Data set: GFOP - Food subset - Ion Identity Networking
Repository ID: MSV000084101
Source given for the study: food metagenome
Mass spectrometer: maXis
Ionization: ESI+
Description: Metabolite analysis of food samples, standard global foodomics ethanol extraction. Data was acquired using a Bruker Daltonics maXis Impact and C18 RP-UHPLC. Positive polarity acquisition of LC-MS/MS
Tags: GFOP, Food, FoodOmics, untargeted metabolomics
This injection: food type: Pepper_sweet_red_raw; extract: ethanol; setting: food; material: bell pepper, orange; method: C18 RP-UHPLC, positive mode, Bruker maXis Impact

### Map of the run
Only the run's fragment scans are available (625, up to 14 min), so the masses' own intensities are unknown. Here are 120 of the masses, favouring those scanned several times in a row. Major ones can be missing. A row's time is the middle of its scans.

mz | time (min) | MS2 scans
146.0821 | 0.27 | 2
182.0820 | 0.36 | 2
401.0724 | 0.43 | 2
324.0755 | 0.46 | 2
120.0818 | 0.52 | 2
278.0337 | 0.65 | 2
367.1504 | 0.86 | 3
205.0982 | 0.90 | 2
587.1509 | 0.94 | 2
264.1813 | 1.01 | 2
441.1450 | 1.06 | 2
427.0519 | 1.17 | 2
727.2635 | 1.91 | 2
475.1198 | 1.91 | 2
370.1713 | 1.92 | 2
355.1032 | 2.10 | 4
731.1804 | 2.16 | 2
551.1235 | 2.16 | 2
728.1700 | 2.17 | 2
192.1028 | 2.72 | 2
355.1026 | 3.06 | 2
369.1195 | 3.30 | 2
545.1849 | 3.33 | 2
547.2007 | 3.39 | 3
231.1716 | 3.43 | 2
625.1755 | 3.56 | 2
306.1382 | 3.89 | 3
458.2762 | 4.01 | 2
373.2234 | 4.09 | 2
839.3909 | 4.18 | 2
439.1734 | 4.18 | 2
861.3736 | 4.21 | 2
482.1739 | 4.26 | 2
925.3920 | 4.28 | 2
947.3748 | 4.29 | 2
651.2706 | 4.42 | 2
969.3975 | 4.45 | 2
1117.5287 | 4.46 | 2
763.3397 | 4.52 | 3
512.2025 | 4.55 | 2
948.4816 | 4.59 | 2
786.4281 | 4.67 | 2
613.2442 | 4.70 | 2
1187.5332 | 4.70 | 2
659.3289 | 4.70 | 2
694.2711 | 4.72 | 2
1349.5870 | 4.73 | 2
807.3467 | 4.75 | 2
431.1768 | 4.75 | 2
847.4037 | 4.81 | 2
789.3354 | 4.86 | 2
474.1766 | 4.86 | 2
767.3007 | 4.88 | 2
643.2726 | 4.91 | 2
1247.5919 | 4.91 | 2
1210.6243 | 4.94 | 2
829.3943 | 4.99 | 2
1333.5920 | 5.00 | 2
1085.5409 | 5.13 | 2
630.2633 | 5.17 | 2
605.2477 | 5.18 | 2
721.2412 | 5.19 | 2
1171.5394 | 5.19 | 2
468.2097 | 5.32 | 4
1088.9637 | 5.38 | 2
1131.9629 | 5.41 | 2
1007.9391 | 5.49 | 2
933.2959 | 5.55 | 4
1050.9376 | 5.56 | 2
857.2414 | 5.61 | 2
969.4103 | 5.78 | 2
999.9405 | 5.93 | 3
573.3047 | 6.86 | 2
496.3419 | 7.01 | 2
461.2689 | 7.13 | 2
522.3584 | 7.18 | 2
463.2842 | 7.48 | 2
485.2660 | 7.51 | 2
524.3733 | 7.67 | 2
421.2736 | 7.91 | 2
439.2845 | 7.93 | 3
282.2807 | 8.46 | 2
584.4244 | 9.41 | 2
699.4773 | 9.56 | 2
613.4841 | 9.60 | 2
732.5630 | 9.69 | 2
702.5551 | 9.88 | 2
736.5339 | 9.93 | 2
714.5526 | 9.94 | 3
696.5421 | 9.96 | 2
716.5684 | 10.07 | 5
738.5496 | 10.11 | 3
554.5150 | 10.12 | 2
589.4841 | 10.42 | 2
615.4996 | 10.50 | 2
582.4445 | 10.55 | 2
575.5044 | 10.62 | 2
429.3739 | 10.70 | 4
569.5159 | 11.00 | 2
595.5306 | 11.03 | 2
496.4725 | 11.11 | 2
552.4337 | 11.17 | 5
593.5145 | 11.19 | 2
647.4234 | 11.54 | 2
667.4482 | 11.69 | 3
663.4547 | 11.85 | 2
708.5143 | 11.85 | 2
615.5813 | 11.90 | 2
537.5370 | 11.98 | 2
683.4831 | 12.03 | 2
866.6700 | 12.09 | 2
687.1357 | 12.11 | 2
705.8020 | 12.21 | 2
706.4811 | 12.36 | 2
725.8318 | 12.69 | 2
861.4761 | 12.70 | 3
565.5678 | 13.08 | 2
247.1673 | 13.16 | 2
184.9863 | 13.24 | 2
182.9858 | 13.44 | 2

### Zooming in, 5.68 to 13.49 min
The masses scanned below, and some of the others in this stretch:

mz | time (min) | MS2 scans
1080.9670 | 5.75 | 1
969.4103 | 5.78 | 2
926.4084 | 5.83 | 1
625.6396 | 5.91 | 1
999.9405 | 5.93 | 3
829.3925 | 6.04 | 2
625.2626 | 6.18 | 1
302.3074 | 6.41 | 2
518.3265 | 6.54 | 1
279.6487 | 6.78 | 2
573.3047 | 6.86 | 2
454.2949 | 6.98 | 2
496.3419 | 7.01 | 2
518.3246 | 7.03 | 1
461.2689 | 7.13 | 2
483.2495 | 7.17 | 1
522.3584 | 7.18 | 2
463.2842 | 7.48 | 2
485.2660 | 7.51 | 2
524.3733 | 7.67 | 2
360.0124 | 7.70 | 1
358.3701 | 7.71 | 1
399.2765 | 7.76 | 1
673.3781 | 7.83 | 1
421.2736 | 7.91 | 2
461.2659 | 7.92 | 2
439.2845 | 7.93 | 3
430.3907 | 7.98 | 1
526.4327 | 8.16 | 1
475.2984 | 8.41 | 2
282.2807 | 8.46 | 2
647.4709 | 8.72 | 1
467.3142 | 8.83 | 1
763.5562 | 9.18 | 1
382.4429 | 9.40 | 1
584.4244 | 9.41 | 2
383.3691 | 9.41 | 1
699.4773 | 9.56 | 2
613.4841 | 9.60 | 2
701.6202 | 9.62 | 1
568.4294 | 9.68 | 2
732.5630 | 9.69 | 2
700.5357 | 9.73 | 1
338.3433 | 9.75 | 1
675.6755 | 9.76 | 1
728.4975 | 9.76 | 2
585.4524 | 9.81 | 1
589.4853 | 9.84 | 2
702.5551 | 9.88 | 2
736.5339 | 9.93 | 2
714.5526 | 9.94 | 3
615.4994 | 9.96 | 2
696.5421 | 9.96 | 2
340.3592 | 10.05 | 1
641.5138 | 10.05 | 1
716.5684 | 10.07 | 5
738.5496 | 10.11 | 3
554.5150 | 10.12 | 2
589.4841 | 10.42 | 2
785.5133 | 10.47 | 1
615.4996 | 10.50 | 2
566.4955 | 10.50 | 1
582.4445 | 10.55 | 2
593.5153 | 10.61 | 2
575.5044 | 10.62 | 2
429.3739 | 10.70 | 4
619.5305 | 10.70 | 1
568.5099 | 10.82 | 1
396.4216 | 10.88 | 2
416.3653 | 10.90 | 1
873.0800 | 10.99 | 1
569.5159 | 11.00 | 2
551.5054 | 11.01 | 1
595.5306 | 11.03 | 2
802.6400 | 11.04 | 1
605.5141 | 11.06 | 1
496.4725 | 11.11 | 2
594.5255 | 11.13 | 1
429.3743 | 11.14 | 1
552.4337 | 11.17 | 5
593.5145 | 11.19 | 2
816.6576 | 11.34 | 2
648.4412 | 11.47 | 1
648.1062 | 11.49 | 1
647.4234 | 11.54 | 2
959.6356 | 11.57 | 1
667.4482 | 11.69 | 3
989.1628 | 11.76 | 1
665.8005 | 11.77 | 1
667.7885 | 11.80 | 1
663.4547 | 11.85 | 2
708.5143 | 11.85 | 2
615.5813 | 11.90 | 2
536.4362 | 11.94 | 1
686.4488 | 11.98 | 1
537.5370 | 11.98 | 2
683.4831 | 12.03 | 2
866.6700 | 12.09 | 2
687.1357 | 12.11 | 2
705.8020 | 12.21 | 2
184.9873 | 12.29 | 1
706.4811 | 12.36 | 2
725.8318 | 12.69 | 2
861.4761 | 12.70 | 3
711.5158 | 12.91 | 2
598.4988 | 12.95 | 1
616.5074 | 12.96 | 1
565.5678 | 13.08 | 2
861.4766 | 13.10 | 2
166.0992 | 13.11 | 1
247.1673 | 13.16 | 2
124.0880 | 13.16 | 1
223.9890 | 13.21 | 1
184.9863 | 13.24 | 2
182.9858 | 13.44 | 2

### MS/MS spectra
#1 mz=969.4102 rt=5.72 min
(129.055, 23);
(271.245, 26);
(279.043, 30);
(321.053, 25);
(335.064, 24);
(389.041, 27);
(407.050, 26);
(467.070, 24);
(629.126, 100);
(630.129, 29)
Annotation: No annotation.

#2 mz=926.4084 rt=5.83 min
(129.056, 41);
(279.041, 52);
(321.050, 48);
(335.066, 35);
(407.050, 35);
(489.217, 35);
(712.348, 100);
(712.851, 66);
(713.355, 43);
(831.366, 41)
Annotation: Small ions: 129.056 C6H9O3+.

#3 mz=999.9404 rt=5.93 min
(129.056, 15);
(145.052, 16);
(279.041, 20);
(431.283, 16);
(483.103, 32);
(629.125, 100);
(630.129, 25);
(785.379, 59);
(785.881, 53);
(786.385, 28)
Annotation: Small ions: 129.056 C6H9O3+.

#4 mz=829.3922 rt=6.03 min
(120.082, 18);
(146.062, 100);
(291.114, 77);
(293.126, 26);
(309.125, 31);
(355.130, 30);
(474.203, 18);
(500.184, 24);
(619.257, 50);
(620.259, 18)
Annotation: Small ions: 120.082 C8H10N+.

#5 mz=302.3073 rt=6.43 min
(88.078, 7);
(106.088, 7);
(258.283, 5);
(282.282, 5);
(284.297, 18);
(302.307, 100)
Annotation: Composition C18H40NO2+; not identified further. Confidence 1.00.
Peaks: 284.297 = C18H38NO+ loss of H2O; 302.307 = C18H40NO2+ precursor

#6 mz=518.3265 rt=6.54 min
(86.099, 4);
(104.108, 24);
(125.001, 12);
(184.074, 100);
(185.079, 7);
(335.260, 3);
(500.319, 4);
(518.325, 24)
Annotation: Level 3: LPC 18:3 | C26H48NO7P | [M+H]+.
Peaks: 104.108 = C5H14NO+; 125.001 = C2H6O4P+; 184.074 = C5H15NO4P+; 518.325 = C26H49NO7P+ precursor

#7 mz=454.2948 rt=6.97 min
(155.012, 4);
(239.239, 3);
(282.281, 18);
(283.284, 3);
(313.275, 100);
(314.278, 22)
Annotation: lysophosphatidylethanolamine; LPE 16:0; C21H44NO7P; [M+H]+. The spectrum gives chain length, not branching or attachment site.
Peaks: 155.012 = C3H8O5P+; 282.281 = C18H36NO+ loss of C3H9O6P; 313.275 = C19H37O3+ loss of C2H8NO4P

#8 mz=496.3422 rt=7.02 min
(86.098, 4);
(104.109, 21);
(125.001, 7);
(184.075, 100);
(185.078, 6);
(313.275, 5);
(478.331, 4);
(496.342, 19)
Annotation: lysophosphatidylcholine; LPC 16:0; C24H50NO7P; [M+H]+. Branching and the place of the chain on the backbone are not determined.
Peaks: 104.109 = C5H14NO+; 125.001 = C2H6O4P+; 184.075 = C5H15NO4P+; 313.275 = C19H37O3+ loss of C5H14NO4P; 478.331 = C24H49NO6P+ loss of H2O; 496.342 = C24H51NO7P+ precursor

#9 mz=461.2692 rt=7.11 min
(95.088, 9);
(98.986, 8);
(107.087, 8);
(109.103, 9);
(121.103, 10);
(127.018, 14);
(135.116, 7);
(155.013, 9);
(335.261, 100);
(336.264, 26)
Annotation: C23H42O7P+; most likely C23H41O7P as [M+H]+. No structure assigned. Confidence 0.99.
Peaks: 98.986 = H4O4P+; 107.087 = C8H11+; 121.103 = C9H13+; 335.261 = C21H35O3+ loss of C2H7O4P
Candidates for C23H41O7P [M+H]+, with the chance of each: CCC=CCC=CCC=CCCCCCCCC(=O)OCC(O)COP(=O)(O)OCC (44%); CCC=CCC=CCC=CCCCCCCCC(=O)OC(CO)COP(=O)(O)OCC (in silico) (4%); other (52%)

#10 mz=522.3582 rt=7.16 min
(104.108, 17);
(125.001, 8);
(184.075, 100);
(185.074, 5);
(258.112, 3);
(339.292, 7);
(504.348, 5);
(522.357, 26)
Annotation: Fragments are those of a lysophosphatidylcholine. Mass fits LPC 18:1, C26H52NO7P, as [M+H]+.
Peaks: 104.108 = C5H14NO+; 125.001 = C2H6O4P+; 184.075 = C5H15NO4P+; 339.292 = C21H39O3+ loss of C5H14NO4P; 504.348 = C26H51NO6P+ loss of H2O; 522.357 = C26H53NO7P+ precursor

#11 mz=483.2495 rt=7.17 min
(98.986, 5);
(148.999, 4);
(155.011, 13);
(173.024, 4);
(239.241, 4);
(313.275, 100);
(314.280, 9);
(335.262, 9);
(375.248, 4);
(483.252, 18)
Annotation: Appears at about the same time as scan 9, and together they fit one molecule, C23H41O7P, as [M+H]+ there and [M+Na]+ here. The ion is then C23H41NaO7P+.
Peaks: 313.275 = C19H37O3+ loss of C4H4NaO4P; 335.262 = C21H35O3+ loss of C2H6NaO4P; 483.252 = C23H41NaO7P+ precursor
Candidates for C23H41O7P [M+Na]+, with the chance of each: CCC=CCC=CCC=CCCCCCCCC(=O)OCC(O)COP(=O)(O)OCC (49%); other (51%)

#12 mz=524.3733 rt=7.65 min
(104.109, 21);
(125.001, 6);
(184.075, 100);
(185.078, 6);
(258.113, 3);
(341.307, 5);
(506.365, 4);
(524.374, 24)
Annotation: [M+H]+ of LPC 18:0, C26H54NO7P (rule-based lipid annotation).
Peaks: 104.109 = C5H14NO+; 125.001 = C2H6O4P+; 184.075 = C5H15NO4P+; 341.307 = C21H41O3+ loss of C5H14NO4P; 506.365 = C26H53NO6P+ loss of H2O; 524.374 = C26H55NO7P+ precursor

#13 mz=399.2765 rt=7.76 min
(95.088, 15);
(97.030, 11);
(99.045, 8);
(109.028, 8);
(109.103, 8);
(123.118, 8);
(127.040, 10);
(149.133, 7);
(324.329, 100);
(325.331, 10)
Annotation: Small ions: 149.133 C11H17+, 123.118 C9H15+.

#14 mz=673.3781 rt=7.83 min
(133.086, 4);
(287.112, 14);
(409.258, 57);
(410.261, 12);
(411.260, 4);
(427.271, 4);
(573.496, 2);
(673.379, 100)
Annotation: C32H58NaO13+; most likely C32H58O13 as [M+Na]+. No structure assigned. Confidence 0.76.
Peaks: 133.086 = C6H13O3+; 287.112 = C11H20NaO7+; 409.258 = C21H38NaO6+; 673.379 = C32H58NaO13+ precursor

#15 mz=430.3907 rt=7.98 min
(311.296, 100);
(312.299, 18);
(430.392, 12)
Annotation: [M]+ of C25H52NO4; a weak lead is bis(2-hydroxyethyl)-methyl-(2-octadecanoyloxyethyl)azanium, CCCCCCCCCCCCCCCCCC(=O)OCC[N+](C)(CCO)CCO or something close to it. Confidence 0.62.
Peaks: 311.296 = C20H39O2+ loss of C5H13NO2; 430.392 = C25H52NO4+ precursor

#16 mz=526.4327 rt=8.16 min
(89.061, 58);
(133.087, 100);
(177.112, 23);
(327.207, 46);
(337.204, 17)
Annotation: C27H60NO8+; most likely C27H56O8 as [M+NH4]+. No structure assigned. Confidence 0.98.
Candidates for C27H56O8 [M+NH4]+, with the chance of each: CCCCCCCCCCCCCOCCOCCOCCOCCOCCOCCOCCO (19%); CCCCCCCCCCCC(C)OCCOCCOCCOCCOCCOCCOCCO (in silico) (10%); other (71%)

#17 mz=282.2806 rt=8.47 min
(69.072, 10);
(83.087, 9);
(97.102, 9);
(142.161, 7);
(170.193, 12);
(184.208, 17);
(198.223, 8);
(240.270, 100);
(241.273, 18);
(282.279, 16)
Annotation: Composition C18H36NO+; not identified further. Confidence 1.00.
Peaks: 97.102 = C7H13+ loss of C11H23NO; 142.161 = C9H20N+ loss of C9H16O; 184.208 = C12H26N+ loss of C6H10O; 198.223 = C13H28N+ loss of C5H8O; 240.270 = C16H34N+ loss of C2H2O; 282.279 = C18H36NO+ precursor
Candidates for C18H35NO [M+H]+, with the chance of each: CCCCCCC=CCCCCCCCCNC(C)=O (in silico) (16%); other (84%)

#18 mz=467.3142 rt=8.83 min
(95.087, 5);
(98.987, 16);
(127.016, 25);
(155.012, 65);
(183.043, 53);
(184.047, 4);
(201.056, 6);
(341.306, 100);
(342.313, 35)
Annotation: C23H48O7P+; most likely C23H47O7P as [M+H]+. No structure assigned. Confidence 0.93. Likely class: Glycerophospholipids.
Peaks: 95.087 = C7H11+; 127.016 = C2H8O4P+; 155.012 = C3H8O5P+; 183.043 = C5H12O5P+; 341.306 = C21H41O3+ loss of C2H7O4P
Candidates for C23H47O7P [M+H]+, with the chance of each: CCCCCCCCCCCCCCCCCC(=O)OCC(O)COP(=O)(O)OCC (in silico) (20%); other (80%)

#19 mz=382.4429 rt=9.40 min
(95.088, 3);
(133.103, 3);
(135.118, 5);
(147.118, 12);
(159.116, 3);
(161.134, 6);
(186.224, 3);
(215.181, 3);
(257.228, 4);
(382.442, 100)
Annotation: Small ions: 161.134 C12H17+, 147.118 C11H15+, 135.118 C10H15+, 133.103 C10H13+. Ranked ion formulas (unconfirmed): C26H56N+ 0.55.

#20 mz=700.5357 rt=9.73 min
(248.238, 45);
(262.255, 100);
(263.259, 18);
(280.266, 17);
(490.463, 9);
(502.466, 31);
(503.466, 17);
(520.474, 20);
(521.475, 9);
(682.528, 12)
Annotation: [M+H]+ of HexCer 33:2;O3, C39H73NO9. Confidence 0.95.
Peaks: 248.238 = C17H30N+; 262.255 = C18H32N+; 280.266 = C18H34NO+; 490.463 = C32H60NO2+; 502.466 = C33H60NO2+ loss of C6H14O7; 503.466 = C37H59+; 520.474 = C33H62NO3+ loss of C6H12O6; 682.528 = C39H72NO8+ loss of H2O

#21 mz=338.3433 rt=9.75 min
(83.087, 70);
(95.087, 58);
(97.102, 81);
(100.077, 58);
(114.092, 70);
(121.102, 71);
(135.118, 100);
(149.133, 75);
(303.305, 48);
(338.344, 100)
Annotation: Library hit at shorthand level: FA 22:1 amide | C22H43NO | [M+H]+. Belongs to fatty acid amide.
Peaks: 95.087 = C7H11+; 97.102 = C7H13+; 100.077 = C5H10NO+; 114.092 = C6H12NO+; 121.102 = C9H13+; 135.118 = C10H15+; 149.133 = C11H17+; 303.305 = C22H39+ loss of H2O + NH3; 338.344 = C22H44NO+ precursor

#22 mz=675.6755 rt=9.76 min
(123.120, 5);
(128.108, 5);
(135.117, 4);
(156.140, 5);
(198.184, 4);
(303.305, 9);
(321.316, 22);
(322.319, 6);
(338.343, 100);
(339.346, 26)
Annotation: Comes out with scan 21, and the two masses fit one molecule, C22H43NO, as [M+H]+ there and [2M+H]+ here. That would make the ion C44H87N2O2+.
Peaks: 128.108 = C7H14NO+; 135.117 = C10H15+; 156.140 = C9H18NO+; 303.305 = C22H39+; 321.316 = C22H41O+; 338.343 = C22H44NO+

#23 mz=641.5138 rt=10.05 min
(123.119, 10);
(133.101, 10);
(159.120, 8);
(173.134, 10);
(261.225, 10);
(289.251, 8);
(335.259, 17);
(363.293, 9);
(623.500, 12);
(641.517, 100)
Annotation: C41H69O5+; most likely C41H68O5 as [M+H]+. No structure assigned.

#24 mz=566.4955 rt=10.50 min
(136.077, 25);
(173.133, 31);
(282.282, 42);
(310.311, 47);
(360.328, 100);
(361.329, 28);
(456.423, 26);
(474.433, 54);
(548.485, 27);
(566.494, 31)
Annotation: Ion C38H64NO2+; neutral C38H63NO2, RDBE 8; structure open.
Peaks: 136.077 = C8H10NO+; 173.133 = C13H17+; 282.282 = C18H36NO+; 310.311 = C20H40NO+; 360.328 = C24H42NO+; 456.423 = C31H54NO+ loss of C7H10O; 474.433 = C31H56NO2+ loss of C7H8; 548.485 = C38H62NO+ loss of H2O; 566.494 = C38H64NO2+ precursor

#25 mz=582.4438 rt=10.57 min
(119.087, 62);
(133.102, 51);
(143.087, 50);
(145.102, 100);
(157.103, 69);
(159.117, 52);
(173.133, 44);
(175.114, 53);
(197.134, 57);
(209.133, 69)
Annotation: Small ions: 157.103 C12H13+, 145.102 C11H13+, 143.087 C11H11+, 133.102 C10H13+, 119.087 C9H11+.

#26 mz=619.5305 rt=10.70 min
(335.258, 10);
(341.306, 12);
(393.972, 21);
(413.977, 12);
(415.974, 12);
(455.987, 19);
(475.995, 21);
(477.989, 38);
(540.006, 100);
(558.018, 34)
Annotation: Composition C39H71O5+; not identified further. Much of the strong signal is not assigned to this ion.

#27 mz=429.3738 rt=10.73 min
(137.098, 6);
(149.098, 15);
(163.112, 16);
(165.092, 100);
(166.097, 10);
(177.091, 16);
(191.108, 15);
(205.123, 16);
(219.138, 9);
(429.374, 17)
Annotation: C29H49O2+; most likely C29H48O2 as [M+H]+. No structure assigned. Confidence 0.73. Likely class: Prenol lipids.
Peaks: 137.098 = C9H13O+; 149.098 = C10H13O+; 163.112 = C11H15O+; 165.092 = C10H13O2+; 177.091 = C11H13O2+; 191.108 = C12H15O2+; 205.123 = C13H17O2+; 219.138 = C14H19O2+; 429.374 = C29H49O2+ precursor

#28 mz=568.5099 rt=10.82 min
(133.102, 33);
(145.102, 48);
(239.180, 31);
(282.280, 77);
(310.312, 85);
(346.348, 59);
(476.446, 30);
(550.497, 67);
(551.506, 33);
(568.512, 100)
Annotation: Small ions: 145.102 C11H13+, 133.102 C10H13+.

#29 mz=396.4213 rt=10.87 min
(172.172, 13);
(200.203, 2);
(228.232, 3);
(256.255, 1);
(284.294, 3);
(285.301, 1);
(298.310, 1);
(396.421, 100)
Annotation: [M+H]+ of C26H53NO; a weak lead is N-octyloctadecanamide, CCCCCCCCCCCCCCCCCC(=O)NCCCCCCCC or something close to it. Confidence 0.52. Likely class: Fatty Acyls.
Peaks: 172.172 = C10H22NO+; 200.203 = C12H26NO+ loss of C14H28; 228.232 = C14H30NO+ loss of C12H24; 396.421 = C26H54NO+ precursor
Candidates for C26H53NO [M+H]+, with the chance of each: N-octyloctadecanamide, CCCCCCCCCCCCCCCCCC(=O)NCCCCCCCC (13%); N-hexadecyldecanamide, CCCCCCCCCCCCCCCCNC(=O)CCCCCCCCC (12%); 16-methyl-N-octylheptadecanamide, CCCCCCCCNC(=O)CCCCCCCCCCCCCCC(C)C (7%); N,N-dioctyldecanamide, CCCCCCCCCC(=O)N(CCCCCCCC)CCCCCCCC (4%); other (64%)

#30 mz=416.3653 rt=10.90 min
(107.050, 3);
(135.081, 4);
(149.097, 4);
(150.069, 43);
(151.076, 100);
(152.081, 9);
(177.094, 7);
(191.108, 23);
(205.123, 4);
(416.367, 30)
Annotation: Ranked ion formulas (unconfirmed): C24H51NO2P+ 0.10.

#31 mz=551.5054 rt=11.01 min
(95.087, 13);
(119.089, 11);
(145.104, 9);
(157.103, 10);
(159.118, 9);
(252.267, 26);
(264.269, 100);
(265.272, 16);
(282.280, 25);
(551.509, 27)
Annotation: Tentative composition C35H67O4+. A better scan would help confirm this. Much of the strong signal is not assigned to this ion.

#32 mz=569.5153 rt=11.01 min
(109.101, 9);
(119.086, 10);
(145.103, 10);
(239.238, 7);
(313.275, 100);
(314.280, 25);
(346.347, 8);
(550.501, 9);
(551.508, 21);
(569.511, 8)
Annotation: C35H69O5+; most likely C35H68O5 as [M+H]+. No structure assigned. Confidence 1.00. Likely class: Glycerolipids.
Peaks: 109.101 = C8H13+; 119.086 = C9H11+; 239.238 = C16H31O+; 313.275 = C19H37O3+; 551.508 = C35H67O4+ loss of H2O; 569.511 = C35H69O5+ precursor

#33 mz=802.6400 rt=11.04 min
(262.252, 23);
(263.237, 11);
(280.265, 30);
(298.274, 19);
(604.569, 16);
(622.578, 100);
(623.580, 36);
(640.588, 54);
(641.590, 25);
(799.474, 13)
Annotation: Tentatively the lipid HexCer 39:1;O4 (C45H87NO10, [M+H]+). A better scan would help confirm this. Confidence 0.58.
Peaks: 263.237 = C18H31O+; 280.265 = C18H34NO+; 298.274 = C18H36NO2+; 604.569 = C39H74NO3+ loss of C6H14O7; 622.578 = C39H76NO4+ loss of C6H12O6; 640.588 = C39H78NO5+ loss of C6H10O5

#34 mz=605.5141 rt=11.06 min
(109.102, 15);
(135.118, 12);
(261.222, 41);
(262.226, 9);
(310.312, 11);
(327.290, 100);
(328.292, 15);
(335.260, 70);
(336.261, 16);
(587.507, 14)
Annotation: C38H69O5+; most likely C38H68O5 as [M+H]+. No structure assigned. Confidence 0.97.
Peaks: 109.102 = C8H13+; 135.118 = C10H15+; 261.222 = C18H29O+; 327.290 = C20H39O3+; 335.260 = C21H35O3+; 587.507 = C38H67O4+ loss of H2O

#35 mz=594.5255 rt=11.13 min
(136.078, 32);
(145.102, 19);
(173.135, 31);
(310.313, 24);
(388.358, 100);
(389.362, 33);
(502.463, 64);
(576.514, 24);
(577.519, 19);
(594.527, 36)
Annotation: Neutral losses: H2O to 576.514. Small ions: 145.102 C11H13+.

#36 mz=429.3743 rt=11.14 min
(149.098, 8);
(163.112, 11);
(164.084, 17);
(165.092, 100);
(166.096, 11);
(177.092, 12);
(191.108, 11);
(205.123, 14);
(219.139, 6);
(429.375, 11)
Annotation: C29H49O2+; most likely C29H48O2 as [M+H]+. No structure assigned. Confidence 0.74. Likely class: Prenol lipids.
Peaks: 149.098 = C10H13O+; 163.112 = C11H15O+; 164.084 = C10H12O2+•; 165.092 = C10H13O2+; 177.092 = C11H13O2+; 191.108 = C12H15O2+; 205.123 = C13H17O2+; 219.139 = C14H19O2+; 429.375 = C29H49O2+ precursor

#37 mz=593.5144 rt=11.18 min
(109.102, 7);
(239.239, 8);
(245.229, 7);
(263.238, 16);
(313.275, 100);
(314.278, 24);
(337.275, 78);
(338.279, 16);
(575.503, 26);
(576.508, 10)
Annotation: Tentative composition C37H69O5+.
Peaks: 109.102 = C8H13+; 239.239 = C16H31O+; 245.229 = C18H29+; 263.238 = C18H31O+; 313.275 = C19H37O3+; 337.275 = C21H37O3+

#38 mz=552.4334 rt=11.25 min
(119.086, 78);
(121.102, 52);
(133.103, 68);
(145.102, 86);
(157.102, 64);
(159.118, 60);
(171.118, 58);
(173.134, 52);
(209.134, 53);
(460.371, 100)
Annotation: Small ions: 173.134 C13H17+, 171.118 C13H15+, 159.118 C12H15+, 157.102 C12H13+, 145.102 C11H13+, 133.103 C10H13+, 121.102 C9H13+, 119.086 C9H11+.

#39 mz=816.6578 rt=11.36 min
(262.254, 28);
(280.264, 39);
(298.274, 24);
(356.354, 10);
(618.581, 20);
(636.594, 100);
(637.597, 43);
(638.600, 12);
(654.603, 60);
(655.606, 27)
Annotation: Tentatively the lipid HexCer 40:1;O4 (C46H89NO10, [M+H]+). Confidence 0.67.
Peaks: 262.254 = C18H32N+; 280.264 = C18H34NO+; 298.274 = C18H36NO2+; 356.354 = C22H46NO2+; 618.581 = C44H74O+•; 636.594 = C40H78NO4+ loss of C6H12O6; 654.603 = C40H80NO5+ loss of C6H10O5

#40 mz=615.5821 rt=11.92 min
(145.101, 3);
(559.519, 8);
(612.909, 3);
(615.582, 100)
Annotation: [M+Na]+ of C38H76N2O2; a weak lead is CCCCCCCCCCCCCCCCCC(=O)NCCNC(=O)CCCCCCCCCCCCCCCCC or something close to it. Confidence 0.69. Likely class: Fatty Acyls. Another ion of the same compound would help confirm this.
Peaks: 559.519 = C34H68N2NaO2+ loss of C4H8; 615.582 = C38H76N2NaO2+ precursor

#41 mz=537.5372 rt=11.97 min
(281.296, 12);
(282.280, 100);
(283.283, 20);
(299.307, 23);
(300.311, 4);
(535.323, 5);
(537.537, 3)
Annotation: [M+H]+ of C34H68N2O2; a weak lead is N-[2-(hexadecanoylamino)ethyl]hexadecanamide, CCCCCCCCCCCCCCCC(=O)NCCNC(=O)CCCCCCCCCCCCCCC or something close to it. Confidence 0.67. Likely class: Fatty Acyls.
Peaks: 281.296 = C18H37N2+; 282.280 = C18H36NO+; 299.307 = C18H39N2O+; 537.537 = C34H69N2O2+ precursor

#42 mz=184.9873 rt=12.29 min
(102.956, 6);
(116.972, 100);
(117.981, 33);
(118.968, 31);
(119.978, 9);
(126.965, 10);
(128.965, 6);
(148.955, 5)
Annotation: Reads as inorganic or metal-containing ion. Confidence 0.80.

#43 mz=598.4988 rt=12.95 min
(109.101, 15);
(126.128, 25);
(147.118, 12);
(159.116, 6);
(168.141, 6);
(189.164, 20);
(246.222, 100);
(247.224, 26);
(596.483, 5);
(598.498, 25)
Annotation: Small ions: 147.118 C11H15+, 126.128 C8H16N+, 109.101 C8H13+.

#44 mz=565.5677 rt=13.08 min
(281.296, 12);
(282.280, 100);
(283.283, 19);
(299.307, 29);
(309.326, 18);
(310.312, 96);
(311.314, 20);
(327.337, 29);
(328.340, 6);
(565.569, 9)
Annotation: Likely N-[2-(hexadecanoylamino)ethyl]octadecanamide, CCCCCCCCCCCCCCCCCC(=O)NCCNC(=O)CCCCCCCCCCCCCCC or a close isomer (C36H72N2O2, [M+H]+). Confidence 0.73. Likely class: Fatty Acyls.
Peaks: 281.296 = C18H37N2+; 282.280 = C18H36NO+; 299.307 = C18H39N2O+; 310.312 = C20H40NO+; 327.337 = C20H43N2O+; 565.569 = C36H73N2O2+ precursor

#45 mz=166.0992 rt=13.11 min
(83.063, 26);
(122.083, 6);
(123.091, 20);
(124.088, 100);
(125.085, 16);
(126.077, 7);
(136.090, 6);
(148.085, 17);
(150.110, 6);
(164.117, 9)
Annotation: C8H12N3O+; most likely C8H11N3O as [M+H]+. No structure assigned. A better scan would help confirm this. Confidence 0.70.
Peaks: 124.088 = C6H10N3+ loss of C2H2O
Candidates for C8H11N3O [M+H]+, with the chance of each: N-(2,4-diaminophenyl)acetamide, CC(=O)Nc1ccc(N)cc1N (4%); CC(=O)Nc1ccc(C)c(N)n1 (in silico) (3%); CC(=O)Nc1nc(N)ccc1C (in silico) (3%); CC(=O)Nc1cc(C)cc(N)n1 (in silico) (3%); other (87%)

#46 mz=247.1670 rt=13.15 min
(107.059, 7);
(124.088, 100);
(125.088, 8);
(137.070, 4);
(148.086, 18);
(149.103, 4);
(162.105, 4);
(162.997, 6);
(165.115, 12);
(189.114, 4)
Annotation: Tentative composition C12H19N6+. Confidence 0.74.
Peaks: 124.088 = C6H10N3+ loss of C6H9N3; 165.115 = C8H13N4+ loss of C4H6N2; 189.114 = C10H13N4+ loss of C2H6N2

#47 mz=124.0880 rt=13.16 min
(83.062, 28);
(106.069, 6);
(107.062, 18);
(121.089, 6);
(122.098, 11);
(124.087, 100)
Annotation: Tentative composition C6H10N3+. A better scan would help confirm this.

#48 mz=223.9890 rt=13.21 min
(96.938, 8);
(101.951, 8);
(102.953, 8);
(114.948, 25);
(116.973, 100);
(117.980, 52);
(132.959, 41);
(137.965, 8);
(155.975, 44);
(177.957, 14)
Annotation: Reads as inorganic or metal-containing ion. Confidence 0.80.

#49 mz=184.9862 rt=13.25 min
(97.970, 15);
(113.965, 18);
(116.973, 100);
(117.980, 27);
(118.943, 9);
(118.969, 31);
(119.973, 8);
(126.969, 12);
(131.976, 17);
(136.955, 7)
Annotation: Reads as inorganic or metal-containing ion. Confidence 0.80.

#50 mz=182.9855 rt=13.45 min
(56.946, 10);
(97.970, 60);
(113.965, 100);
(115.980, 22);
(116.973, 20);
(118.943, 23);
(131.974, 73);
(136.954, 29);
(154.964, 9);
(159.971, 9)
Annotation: Reads as inorganic or metal-containing ion. Confidence 0.80.

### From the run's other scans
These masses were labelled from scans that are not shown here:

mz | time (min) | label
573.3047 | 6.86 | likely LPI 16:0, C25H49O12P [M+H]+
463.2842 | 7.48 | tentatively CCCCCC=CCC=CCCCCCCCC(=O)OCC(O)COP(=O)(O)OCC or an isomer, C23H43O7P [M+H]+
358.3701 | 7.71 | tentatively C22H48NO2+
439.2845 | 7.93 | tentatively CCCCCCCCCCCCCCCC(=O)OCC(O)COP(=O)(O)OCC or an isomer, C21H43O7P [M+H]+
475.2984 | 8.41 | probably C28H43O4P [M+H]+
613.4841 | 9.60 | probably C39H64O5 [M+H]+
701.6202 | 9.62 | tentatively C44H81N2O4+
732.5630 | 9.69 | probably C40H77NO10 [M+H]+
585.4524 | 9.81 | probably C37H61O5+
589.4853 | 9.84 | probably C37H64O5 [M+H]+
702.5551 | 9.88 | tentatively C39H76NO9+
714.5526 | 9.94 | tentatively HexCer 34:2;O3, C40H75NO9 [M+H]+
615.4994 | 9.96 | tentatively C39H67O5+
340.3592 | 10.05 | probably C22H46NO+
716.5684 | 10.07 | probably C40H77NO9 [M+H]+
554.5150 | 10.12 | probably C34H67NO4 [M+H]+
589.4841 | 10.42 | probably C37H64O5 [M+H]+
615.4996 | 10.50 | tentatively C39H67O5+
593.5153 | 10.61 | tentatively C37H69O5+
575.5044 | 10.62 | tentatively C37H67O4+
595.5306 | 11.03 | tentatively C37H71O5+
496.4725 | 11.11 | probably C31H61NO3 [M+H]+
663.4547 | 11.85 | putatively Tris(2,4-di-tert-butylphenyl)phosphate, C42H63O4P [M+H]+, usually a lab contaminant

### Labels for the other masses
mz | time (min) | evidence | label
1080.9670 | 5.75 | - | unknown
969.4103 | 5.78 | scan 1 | unknown
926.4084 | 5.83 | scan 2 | unknown
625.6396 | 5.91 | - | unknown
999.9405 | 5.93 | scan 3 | unknown
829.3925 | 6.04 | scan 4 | unknown
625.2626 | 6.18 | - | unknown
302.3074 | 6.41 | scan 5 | C18H40NO2+
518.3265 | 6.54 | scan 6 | LPC 18:3, C26H48NO7P [M+H]+
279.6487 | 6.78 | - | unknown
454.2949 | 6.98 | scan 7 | LPE 16:0, C21H44NO7P [M+H]+
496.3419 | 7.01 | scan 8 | LPC 16:0, C24H50NO7P [M+H]+
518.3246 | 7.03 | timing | probably [M+Na]+ of the molecule that gives 496.3419 (LPC 16:0)
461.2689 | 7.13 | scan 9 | probably C23H41O7P [M+H]+
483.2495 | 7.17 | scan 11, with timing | probably [M+Na]+ of the molecule that gives 461.2689 (C23H41O7P)
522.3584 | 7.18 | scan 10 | LPC 18:1, C26H52NO7P [M+H]+
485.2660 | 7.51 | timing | probably [M+Na]+ of the molecule that gives 463.2842 (tentatively CCCCCC=CCC=CCCCCCCCC(=O)OCC(O)COP(=O)(O)OCC or an isomer)
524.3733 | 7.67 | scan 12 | LPC 18:0, C26H54NO7P [M+H]+
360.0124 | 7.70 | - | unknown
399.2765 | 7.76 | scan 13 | unknown
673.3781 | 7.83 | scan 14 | probably C32H58O13 [M+Na]+
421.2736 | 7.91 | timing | probably [M+H-H2O]+ of the molecule that gives 439.2845 (tentatively CCCCCCCCCCCCCCCC(=O)OCC(O)COP(=O)(O)OCC or an isomer)
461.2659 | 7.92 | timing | probably [M+Na]+ of the molecule that gives 439.2845 (tentatively CCCCCCCCCCCCCCCC(=O)OCC(O)COP(=O)(O)OCC or an isomer)
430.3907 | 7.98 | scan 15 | tentatively bis(2-hydroxyethyl)-methyl-(2-octadecanoyloxyethyl)azanium or an isomer, C25H52NO4 [M]+, usually a lab contaminant
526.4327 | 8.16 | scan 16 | probably C27H56O8 [M+NH4]+
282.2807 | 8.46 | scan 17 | C18H36NO+
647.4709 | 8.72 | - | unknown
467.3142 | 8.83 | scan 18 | probably C23H47O7P [M+H]+
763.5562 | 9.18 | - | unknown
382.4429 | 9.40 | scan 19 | unknown
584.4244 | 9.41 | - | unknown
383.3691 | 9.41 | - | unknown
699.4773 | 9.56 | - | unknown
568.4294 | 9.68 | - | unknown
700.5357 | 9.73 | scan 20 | HexCer 33:2;O3, C39H73NO9 [M+H]+
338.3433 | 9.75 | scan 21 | putatively FA 22:1 amide, C22H43NO [M+H]+, usually a lab contaminant
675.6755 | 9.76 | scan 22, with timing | probably [2M+H]+ of the molecule that gives 338.3433 (putatively FA 22:1 amide), usually a lab contaminant
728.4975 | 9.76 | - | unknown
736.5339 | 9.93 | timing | probably [M+Na]+ of the molecule that gives 714.5526 (tentatively HexCer 34:2;O3)
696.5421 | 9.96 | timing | probably [M+H-H2O]+ of the molecule that gives 714.5526 (tentatively HexCer 34:2;O3)
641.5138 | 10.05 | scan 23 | probably C41H68O5 [M+H]+
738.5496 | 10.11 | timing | probably [M+Na]+ of the molecule that gives 716.5684 (C40H77NO9)
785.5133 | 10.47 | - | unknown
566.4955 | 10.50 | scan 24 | C38H64NO2+
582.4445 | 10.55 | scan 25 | unknown
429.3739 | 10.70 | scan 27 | probably C29H48O2 [M+H]+
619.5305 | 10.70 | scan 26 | probably C39H71O5+ (the spectrum may be mixed)
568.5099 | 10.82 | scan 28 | unknown
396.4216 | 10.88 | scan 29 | tentatively N-octyloctadecanamide or an isomer, C26H53NO [M+H]+, usually a lab contaminant
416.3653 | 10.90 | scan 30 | unknown
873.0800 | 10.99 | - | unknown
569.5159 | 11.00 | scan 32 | probably C35H68O5 [M+H]+
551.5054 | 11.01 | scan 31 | tentatively C35H67O4+ (the spectrum may be mixed)
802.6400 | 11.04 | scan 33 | tentatively HexCer 39:1;O4, C45H87NO10 [M+H]+
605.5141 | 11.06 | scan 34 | probably C38H68O5 [M+H]+
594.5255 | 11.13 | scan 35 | unknown
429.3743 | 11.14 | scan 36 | probably C29H48O2 [M+H]+
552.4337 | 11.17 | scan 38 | unknown
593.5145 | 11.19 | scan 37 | tentatively C37H69O5+
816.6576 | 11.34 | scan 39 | tentatively HexCer 40:1;O4, C46H89NO10 [M+H]+
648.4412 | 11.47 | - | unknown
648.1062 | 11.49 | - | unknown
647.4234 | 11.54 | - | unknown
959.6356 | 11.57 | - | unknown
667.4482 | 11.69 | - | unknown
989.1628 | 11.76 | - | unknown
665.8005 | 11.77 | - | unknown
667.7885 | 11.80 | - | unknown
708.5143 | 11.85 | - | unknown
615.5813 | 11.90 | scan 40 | tentatively CCCCCCCCCCCCCCCCCC(=O)NCCNC(=O)CCCCCCCCCCCCCCCCC or an isomer, C38H76N2O2 [M+Na]+, usually a lab contaminant
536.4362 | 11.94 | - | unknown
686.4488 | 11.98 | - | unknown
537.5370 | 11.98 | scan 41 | tentatively N-[2-(hexadecanoylamino)ethyl]hexadecanamide or an isomer, C34H68N2O2 [M+H]+, usually a lab contaminant
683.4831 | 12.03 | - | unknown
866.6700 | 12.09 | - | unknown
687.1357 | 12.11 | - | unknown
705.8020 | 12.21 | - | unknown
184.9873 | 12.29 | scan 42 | probably an inorganic or metal-containing ion
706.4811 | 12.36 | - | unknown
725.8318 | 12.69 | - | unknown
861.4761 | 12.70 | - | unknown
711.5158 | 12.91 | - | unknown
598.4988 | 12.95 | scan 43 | unknown
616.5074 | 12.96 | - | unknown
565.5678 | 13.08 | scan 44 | likely N-[2-(hexadecanoylamino)ethyl]octadecanamide or an isomer, C36H72N2O2 [M+H]+, usually a lab contaminant
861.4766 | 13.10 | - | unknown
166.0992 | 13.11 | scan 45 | probably C8H11N3O [M+H]+
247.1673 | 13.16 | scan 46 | tentatively C12H19N6+
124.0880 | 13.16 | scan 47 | tentatively C6H10N3+
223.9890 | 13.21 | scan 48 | probably an inorganic or metal-containing ion
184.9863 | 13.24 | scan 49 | probably an inorganic or metal-containing ion
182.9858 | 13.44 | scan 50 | probably an inorganic or metal-containing ion

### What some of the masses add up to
- At 7.01 min, 2 masses probably come from one molecule, LPC 16:0 (C24H50NO7P): 496.3419 [M+H]+ and 518.3246 [M+Na]+.
- At 7.13 min, 2 masses probably come from one molecule, C23H41O7P: 461.2689 [M+H]+ and 483.2495 [M+Na]+.
- At 7.48 min, 2 masses probably come from one molecule, tentatively CCCCCC=CCC=CCCCCCCCC(=O)OCC(O)COP(=O)(O)OCC or an isomer (C23H43O7P): 463.2842 [M+H]+ and 485.2660 [M+Na]+.
- At 7.93 min, 3 masses probably come from one molecule, tentatively CCCCCCCCCCCCCCCC(=O)OCC(O)COP(=O)(O)OCC or an isomer (C21H43O7P): 439.2845 [M+H]+, 461.2659 [M+Na]+ and 421.2736 [M+H-H2O]+.
- At 9.75 min, 2 masses probably come from one molecule, putatively FA 22:1 amide (C22H43NO), usually a lab contaminant: 338.3433 [M+H]+ and 675.6755 [2M+H]+.
- At 9.94 min, 3 masses probably come from one molecule, tentatively HexCer 34:2;O3 (C40H75NO9): 714.5526 [M+H]+, 736.5339 [M+Na]+ and 696.5421 [M+H-H2O]+.
- At 10.07 min, 2 masses probably come from one molecule, C40H77NO9: 716.5684 [M+H]+ and 738.5496 [M+Na]+.